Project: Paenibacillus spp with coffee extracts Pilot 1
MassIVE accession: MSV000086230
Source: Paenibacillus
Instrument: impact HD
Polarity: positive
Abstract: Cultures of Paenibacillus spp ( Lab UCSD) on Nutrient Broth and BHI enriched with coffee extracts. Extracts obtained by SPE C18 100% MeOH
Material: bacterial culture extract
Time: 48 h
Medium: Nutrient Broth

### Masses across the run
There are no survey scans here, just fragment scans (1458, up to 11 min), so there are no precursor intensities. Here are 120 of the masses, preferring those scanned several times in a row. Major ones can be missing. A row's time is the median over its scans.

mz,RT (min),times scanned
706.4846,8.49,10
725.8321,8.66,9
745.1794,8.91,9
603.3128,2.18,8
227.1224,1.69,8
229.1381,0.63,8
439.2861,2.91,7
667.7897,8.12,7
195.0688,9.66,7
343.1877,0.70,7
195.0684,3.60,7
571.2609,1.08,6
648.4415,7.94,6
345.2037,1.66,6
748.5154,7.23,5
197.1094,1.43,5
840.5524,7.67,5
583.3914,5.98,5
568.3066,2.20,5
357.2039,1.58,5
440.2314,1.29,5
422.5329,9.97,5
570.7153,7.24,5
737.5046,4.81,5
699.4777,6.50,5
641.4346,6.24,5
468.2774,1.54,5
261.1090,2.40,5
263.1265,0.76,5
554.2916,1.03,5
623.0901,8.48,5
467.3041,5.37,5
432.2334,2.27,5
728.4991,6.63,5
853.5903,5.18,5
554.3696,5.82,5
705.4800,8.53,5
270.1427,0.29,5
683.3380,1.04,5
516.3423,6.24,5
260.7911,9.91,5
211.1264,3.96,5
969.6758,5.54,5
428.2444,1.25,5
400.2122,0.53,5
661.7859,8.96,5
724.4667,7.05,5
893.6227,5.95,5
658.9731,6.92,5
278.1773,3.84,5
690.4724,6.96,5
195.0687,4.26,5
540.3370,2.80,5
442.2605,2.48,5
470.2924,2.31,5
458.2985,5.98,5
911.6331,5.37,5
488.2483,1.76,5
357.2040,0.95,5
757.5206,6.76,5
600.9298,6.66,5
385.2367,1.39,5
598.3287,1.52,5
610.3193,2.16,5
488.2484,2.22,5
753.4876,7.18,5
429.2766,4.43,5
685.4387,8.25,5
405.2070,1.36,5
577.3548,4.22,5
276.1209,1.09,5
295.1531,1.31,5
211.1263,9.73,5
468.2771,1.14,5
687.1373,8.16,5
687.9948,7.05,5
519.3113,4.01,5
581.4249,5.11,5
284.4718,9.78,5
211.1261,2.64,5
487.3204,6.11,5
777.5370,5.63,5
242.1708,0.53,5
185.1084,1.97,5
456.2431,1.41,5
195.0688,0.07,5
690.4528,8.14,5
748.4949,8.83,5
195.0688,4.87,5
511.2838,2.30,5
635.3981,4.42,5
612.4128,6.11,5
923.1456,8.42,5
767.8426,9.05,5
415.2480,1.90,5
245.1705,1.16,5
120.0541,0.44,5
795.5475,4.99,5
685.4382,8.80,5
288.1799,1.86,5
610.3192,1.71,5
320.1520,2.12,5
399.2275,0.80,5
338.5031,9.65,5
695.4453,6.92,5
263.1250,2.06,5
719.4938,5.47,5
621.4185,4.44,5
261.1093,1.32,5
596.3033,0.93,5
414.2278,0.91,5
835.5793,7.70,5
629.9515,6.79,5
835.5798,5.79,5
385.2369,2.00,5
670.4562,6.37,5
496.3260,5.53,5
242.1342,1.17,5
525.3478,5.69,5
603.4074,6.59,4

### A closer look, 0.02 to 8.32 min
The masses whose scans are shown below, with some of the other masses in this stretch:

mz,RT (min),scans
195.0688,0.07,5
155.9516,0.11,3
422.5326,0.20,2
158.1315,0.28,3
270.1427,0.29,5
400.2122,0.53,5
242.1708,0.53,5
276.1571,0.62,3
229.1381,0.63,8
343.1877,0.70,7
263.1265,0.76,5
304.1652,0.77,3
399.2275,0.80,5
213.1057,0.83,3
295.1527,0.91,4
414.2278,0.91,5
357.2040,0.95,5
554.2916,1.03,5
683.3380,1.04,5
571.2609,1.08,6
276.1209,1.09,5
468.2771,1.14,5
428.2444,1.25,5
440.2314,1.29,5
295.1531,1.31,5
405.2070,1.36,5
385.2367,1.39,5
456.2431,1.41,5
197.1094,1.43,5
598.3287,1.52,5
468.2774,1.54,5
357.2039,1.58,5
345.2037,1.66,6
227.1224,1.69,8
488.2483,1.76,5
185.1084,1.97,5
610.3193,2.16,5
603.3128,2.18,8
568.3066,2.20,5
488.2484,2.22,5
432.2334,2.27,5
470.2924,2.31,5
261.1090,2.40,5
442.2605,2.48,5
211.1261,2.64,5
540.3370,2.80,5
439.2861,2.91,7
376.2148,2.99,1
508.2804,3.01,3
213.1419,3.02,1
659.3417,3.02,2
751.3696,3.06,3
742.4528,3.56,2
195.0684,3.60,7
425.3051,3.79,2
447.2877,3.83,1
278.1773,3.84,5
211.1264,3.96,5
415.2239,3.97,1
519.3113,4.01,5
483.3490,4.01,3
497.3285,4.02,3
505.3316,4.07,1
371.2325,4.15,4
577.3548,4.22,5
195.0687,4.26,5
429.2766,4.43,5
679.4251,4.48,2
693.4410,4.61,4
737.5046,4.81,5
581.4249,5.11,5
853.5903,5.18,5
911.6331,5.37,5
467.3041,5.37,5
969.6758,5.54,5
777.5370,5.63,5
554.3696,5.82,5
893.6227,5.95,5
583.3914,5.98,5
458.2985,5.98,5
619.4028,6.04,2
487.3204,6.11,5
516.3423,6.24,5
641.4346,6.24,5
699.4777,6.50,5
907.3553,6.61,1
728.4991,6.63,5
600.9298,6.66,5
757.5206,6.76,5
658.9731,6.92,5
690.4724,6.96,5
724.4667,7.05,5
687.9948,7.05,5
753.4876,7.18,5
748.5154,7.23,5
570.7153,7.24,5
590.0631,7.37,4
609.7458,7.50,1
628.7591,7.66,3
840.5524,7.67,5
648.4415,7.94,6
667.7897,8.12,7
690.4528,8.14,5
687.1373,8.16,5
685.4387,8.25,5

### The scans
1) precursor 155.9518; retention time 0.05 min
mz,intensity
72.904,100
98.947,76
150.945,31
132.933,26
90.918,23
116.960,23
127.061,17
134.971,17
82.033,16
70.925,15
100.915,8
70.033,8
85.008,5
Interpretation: Reads as inorganic or metal-containing ion. Estimated probability 0.80.

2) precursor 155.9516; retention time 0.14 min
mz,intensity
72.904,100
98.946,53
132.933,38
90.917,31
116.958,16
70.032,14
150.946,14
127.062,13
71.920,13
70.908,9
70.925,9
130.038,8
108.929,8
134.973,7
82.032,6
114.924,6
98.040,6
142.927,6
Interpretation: Reads as inorganic or metal-containing ion. Estimated probability 0.80.

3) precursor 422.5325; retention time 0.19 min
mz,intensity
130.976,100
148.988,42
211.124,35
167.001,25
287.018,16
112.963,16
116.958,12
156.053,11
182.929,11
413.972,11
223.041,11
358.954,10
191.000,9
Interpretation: Reads as inorganic or metal-containing ion. Estimated probability 0.80.

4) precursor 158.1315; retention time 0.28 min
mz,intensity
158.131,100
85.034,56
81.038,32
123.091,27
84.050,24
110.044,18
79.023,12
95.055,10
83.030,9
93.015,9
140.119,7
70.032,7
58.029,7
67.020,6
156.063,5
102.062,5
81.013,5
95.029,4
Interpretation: Low-mass fragments fit 58.029 C2H4NO+.

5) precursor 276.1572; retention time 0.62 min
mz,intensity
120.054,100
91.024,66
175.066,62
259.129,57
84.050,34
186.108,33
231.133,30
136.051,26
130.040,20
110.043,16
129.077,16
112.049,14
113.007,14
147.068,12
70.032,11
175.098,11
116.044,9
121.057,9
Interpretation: Losses from the precursor: NH3 to 259.129.

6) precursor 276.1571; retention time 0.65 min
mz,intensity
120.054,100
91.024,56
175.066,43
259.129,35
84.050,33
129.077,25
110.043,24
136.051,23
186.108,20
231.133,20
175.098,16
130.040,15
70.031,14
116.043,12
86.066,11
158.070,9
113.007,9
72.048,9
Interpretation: Losses from the precursor: NH3 to 259.129.

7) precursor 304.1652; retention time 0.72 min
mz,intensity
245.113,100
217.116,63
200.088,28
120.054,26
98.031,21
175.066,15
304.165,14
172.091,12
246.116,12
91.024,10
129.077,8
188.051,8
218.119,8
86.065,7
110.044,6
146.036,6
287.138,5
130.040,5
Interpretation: Probably not a sample metabolite as such: magnesium adduct ion, MgC14H29O3Cl+. Estimated probability 0.91.

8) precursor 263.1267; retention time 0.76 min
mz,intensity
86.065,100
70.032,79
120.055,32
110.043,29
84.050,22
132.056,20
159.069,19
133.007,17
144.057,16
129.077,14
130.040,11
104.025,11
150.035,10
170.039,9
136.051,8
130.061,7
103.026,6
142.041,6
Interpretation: Low-mass fragments fit 130.040 C7H4N3+.

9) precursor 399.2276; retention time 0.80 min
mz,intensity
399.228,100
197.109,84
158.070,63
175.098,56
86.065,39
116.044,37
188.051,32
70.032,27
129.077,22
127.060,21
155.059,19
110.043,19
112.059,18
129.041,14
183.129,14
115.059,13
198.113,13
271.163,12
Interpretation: Unknown.

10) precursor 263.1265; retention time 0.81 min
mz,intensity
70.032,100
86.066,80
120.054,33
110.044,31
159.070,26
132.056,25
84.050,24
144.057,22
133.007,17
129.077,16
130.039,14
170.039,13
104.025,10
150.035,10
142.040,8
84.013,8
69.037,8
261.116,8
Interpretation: Low-mass fragments fit 132.056 C7H6N3+, 130.039 C7H4N3+.

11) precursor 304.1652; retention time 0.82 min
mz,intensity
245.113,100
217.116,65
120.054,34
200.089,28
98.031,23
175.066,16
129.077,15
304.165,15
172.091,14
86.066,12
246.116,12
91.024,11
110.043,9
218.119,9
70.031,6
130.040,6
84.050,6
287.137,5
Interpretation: Probably not a sample metabolite as such: magnesium adduct ion, MgC14H29O3Cl+. Estimated probability 0.91.

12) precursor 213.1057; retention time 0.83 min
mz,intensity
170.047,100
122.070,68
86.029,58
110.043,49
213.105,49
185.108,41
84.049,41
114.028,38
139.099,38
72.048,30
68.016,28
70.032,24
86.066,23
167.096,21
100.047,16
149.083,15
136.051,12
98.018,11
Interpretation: Not annotated.

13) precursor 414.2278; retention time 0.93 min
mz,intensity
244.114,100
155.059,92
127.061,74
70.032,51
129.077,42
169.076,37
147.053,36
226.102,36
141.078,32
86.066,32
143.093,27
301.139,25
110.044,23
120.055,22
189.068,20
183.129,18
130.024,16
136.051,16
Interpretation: Not annotated.

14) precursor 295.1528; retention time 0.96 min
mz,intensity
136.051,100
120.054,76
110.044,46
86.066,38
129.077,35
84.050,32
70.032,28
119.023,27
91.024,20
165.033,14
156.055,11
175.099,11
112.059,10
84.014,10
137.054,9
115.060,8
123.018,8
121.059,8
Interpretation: Low-mass fragments fit 156.055 C9H6N3+.

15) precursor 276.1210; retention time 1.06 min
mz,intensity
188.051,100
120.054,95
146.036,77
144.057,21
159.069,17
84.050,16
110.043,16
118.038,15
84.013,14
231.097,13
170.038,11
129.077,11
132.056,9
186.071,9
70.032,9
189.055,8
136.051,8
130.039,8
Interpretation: Low-mass fragments fit 132.056 C7H6N3+, 130.039 C7H4N3+.

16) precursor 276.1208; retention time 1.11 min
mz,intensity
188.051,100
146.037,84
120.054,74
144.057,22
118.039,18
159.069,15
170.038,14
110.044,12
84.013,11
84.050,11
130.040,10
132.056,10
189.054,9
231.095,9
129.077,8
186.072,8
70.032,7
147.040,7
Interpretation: Low-mass fragments fit 132.056 C7H6N3+, 130.040 C7H4N3+.

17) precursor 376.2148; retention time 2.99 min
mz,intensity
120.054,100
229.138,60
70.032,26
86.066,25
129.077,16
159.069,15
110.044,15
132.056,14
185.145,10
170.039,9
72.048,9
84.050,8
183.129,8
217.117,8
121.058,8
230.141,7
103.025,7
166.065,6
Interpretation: Not annotated.

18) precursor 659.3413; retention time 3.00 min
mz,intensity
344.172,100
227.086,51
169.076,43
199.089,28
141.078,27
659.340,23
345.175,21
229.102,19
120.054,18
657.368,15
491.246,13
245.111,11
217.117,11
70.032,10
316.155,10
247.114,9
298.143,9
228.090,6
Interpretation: Ion formula probably C32H47N6O9+. This spectrum alone may not be enough to confirm it. Estimated probability 0.68.
Fragment ions:
  169.076 C11H9N2+
  245.111 C8H15N5O4+•
  247.114 C7H15N6O4+
  298.143 C18H20NO3+
  344.172 C17H22N5O3+
  491.246 C19H35N6O9+ (C13H12 lost)
  659.340 precursor
Structure candidates for C32H46N6O9 [M+H]+, most likely first:
  CC(N)C(=O)N1CCCC1C(=O)NC(Cc1ccccc1)C(=O)N1CCCC1C(=O)NC(CCC(=O)O)C(=O)NC(C(=O)O)C(C)C (in silico) (0.15)
  something else (0.85)

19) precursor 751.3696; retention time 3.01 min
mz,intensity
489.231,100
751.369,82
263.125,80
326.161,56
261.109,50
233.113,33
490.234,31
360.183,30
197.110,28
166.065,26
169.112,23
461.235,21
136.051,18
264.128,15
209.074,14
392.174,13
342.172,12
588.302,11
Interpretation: Ion formula probably C38H51N6O10+. This spectrum alone may not be enough to confirm it. Estimated probability 0.65.
Fragment ions:
  136.051 C6H6N3O+
  166.065 C12H8N+
  233.113 C9H17N2O5+
  261.109 C11H13N6O2+
  342.172 C21H20N5+
  461.235 C18H33N6O8+
  489.231 C19H33N6O9+
  588.302 C29H42N5O8+ (C9H9NO2 lost)
  751.369 precursor
Structure candidates for C38H50N6O10 [M+H]+, most likely first:
  CC(C)C(NC(=O)C1CCCN1C(=O)C(N)Cc1ccc(O)cc1)C(=O)NC(CCC(=O)O)C(=O)N1CCCC1C(=O)NC(Cc1ccccc1)C(=O)O (0.49)
  something else (0.51)

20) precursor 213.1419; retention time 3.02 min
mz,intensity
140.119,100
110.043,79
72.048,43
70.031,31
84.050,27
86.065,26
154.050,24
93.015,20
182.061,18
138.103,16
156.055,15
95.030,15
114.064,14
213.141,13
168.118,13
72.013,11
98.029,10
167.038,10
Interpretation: No confident match or formula.

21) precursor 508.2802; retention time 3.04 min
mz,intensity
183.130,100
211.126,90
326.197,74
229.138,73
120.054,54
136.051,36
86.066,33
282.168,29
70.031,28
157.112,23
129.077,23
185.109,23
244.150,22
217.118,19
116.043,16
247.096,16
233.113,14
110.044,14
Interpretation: No annotation.

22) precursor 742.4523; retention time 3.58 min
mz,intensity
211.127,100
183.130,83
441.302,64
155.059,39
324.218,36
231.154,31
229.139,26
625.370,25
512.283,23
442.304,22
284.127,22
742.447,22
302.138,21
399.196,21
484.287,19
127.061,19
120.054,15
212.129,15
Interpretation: Ion formula probably C38H60N7O8+. This spectrum alone may not be enough to confirm it. Estimated probability 0.51.
Fragment ions:
  127.061 C4H7N4O+
  399.196 C27H27O3+
  484.287 C21H38N7O6+
  512.283 C22H38N7O7+
  625.370 C33H49N6O6+ (C5H11NO2 lost)
  742.447 precursor
Structure candidates for C38H59N7O8 [M+H]+, most likely first:
  CCC(C)C(NC(=O)C(NC(=O)C1CCCN1C(=O)C(Cc1ccccc1)NC(=O)C1CCCN1C(=O)CN)C(C)CC)C(=O)NC(C(=O)O)C(C)C (0.11)
  CCC(C)C(NC(=O)C1CCCN1C(=O)C(Cc1ccccc1)NC(=O)C1CCCN1C(=O)CN)C(=O)NC(CC(C)C)C(=O)NC(C(=O)O)C(C)C (0.06)
  something else (0.83)

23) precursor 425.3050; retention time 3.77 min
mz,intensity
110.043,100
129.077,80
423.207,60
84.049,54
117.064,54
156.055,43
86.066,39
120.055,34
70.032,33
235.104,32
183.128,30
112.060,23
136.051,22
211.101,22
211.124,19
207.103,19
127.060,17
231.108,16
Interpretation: Low-mass fragments fit 156.055 C9H6N3+, 120.055 C6H6N3+.

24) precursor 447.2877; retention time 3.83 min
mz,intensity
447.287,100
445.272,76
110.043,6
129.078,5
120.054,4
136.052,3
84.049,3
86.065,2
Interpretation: Ion formula probably C26H35N6O+.

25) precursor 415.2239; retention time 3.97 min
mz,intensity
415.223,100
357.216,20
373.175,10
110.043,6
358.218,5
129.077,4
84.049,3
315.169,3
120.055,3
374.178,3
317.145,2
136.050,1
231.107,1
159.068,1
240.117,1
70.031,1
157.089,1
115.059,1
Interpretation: Ion formula probably C23H31N2O5+. Estimated probability 0.51.
Fragment ions:
  315.169 C18H23N2O3+ (C5H8O2 lost)
  357.216 C21H29N2O3+ (C2H2O2 lost)
  373.175 C20H25N2O5+ (C3H6 lost)
  415.223 precursor

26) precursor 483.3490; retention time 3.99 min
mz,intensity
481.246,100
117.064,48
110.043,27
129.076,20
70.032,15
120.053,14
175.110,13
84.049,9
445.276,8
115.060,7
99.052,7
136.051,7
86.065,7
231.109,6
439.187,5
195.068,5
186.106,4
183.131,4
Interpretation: Ion formula probably C31H47O4+. A better scan would help confirm this. Some main peaks are unassigned, so the spectrum may be mixed.

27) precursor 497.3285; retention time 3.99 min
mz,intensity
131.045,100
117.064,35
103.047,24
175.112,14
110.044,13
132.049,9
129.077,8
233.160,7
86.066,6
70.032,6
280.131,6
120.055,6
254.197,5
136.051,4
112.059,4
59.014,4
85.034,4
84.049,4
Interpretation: Ion formula probably C31H45O5+. This ion alone may not settle the call. Some main peaks are unassigned, so the spectrum may be mixed.

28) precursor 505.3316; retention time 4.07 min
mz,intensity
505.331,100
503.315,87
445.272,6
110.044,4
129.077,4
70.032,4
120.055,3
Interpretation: Ion formula probably C31H46NaO4+. This ion alone may not settle the call.

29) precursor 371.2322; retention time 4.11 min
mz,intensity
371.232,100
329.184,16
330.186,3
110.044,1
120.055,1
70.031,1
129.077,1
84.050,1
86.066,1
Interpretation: Losses from the precursor: C3H6 to 329.184. Low-mass fragments fit 120.055 C6H6N3+.

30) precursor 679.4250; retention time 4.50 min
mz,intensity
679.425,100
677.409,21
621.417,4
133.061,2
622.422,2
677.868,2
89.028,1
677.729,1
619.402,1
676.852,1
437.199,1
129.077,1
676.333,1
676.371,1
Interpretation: Ion formula probably C32H64NaO13+.

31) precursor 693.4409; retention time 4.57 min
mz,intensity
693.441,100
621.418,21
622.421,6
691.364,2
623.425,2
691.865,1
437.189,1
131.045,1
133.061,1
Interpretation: Likely CCCCCCCCCCOCCOCCOCCOCCOCCOCCOCCOCCOCCOCCOCCC(=O)O or a close isomer (C33H66O13, [M+Na]+). Estimated probability 0.71.

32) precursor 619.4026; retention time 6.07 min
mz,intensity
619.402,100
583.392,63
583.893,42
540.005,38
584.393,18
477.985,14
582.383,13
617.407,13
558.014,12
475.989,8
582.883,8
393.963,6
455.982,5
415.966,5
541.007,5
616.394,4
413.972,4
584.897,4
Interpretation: Ion formula probably C39H55O6+. This spectrum alone may not be enough to confirm it. Some main peaks are unassigned, so the spectrum may be mixed.

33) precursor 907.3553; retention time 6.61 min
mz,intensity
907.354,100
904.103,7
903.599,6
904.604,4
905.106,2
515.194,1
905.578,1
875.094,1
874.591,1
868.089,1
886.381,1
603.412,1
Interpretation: Ion formula probably C42H60NaO20+. A better scan would help confirm this.

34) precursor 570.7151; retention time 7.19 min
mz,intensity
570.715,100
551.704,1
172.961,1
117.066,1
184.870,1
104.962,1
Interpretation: Reads as inorganic or metal-containing ion. Estimated probability 0.65.

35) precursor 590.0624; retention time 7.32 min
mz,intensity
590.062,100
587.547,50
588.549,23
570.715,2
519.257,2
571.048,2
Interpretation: Reads as inorganic or metal-containing ion. A better scan would help confirm this. Estimated probability 0.78.

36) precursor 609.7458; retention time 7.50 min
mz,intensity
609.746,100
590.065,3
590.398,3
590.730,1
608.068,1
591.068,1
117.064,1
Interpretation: Reads as inorganic or metal-containing ion. A better scan would help confirm this. Estimated probability 0.78.

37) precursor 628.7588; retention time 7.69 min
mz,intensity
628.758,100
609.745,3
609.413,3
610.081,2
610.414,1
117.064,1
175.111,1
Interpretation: Reads as inorganic or metal-containing ion. A better scan would help confirm this. Estimated probability 0.78.

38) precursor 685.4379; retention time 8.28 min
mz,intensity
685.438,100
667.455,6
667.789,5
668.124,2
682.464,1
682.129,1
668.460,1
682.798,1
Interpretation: Composition C42H63NaO4P+; not identified further. This ion alone may not settle the call.

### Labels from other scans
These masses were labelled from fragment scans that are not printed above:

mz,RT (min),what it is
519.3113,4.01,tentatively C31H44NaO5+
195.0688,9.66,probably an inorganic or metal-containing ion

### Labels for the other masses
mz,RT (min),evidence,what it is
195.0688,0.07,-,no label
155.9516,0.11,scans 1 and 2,probably an inorganic or metal-containing ion
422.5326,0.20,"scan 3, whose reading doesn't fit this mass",no label
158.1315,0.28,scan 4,no label
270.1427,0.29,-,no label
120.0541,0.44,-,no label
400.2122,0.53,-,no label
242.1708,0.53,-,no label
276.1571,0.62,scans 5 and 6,no label
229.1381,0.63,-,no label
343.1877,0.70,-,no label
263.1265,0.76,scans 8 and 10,no label
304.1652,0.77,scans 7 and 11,probably a magnesium adduct ion
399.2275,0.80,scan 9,no label
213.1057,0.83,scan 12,no label
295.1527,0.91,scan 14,no label
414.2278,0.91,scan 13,no label
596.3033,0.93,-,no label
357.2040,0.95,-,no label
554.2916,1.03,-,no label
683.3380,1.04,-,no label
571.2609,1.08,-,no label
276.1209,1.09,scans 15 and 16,no label
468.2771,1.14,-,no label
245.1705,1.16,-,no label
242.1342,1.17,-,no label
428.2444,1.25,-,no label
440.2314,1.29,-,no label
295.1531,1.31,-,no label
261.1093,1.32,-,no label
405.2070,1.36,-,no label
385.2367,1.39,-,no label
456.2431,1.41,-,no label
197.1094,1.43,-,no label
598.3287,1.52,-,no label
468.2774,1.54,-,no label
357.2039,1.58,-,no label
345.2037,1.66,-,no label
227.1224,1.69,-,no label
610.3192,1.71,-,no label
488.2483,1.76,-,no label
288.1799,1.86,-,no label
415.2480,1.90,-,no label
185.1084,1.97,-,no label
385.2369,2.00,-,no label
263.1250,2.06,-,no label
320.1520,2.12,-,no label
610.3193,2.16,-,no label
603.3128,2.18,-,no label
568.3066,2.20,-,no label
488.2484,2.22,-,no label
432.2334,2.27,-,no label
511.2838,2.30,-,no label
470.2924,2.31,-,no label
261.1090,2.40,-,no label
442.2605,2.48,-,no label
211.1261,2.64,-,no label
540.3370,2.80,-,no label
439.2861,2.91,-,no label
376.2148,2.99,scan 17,no label
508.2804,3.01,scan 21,no label
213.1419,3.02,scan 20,no label
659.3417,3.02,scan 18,tentatively C32H47N6O9+
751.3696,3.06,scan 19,tentatively C38H51N6O10+
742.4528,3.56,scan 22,tentatively C38H60N7O8+
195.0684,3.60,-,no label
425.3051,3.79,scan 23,no label
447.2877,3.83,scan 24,tentatively C26H35N6O+
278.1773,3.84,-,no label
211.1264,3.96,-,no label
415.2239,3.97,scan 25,tentatively C23H31N2O5+
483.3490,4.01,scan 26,tentatively C31H47O4+ (the spectrum may be mixed)
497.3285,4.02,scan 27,tentatively C31H45O5+ (the spectrum may be mixed)
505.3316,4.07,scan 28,tentatively C31H46NaO4+
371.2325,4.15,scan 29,no label
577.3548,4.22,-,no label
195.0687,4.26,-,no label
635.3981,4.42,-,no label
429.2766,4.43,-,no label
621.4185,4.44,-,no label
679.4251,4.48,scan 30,tentatively C32H64NaO13+
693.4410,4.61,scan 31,"likely CCCCCCCCCCOCCOCCOCCOCCOCCOCCOCCOCCOCCOCCOCCC(=O)O or an isomer, C33H66O13 [M+Na]+, usually a lab contaminant"
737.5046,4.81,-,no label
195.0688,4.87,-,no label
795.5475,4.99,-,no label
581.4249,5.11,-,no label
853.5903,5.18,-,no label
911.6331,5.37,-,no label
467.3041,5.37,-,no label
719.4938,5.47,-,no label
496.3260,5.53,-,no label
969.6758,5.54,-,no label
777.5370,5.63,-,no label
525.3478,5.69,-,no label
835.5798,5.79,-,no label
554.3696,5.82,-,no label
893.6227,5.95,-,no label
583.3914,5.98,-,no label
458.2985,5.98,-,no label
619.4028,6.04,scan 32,tentatively C39H55O6+ (the spectrum may be mixed)
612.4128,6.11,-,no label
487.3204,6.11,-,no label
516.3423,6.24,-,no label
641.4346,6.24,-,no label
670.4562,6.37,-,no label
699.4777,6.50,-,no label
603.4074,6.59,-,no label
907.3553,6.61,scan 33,tentatively C42H60NaO20+
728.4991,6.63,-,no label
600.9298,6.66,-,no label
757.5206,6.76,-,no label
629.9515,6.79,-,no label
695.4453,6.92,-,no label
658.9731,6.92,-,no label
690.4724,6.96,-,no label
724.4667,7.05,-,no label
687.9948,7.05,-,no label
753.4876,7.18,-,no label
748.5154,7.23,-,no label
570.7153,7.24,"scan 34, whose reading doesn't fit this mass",no label
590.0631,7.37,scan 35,probably an inorganic or metal-containing ion
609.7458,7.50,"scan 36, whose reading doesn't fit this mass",no label
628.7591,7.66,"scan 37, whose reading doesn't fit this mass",no label
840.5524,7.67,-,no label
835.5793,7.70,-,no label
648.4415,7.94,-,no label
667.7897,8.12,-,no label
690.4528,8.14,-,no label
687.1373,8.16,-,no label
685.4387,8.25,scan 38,probably C42H63NaO4P+
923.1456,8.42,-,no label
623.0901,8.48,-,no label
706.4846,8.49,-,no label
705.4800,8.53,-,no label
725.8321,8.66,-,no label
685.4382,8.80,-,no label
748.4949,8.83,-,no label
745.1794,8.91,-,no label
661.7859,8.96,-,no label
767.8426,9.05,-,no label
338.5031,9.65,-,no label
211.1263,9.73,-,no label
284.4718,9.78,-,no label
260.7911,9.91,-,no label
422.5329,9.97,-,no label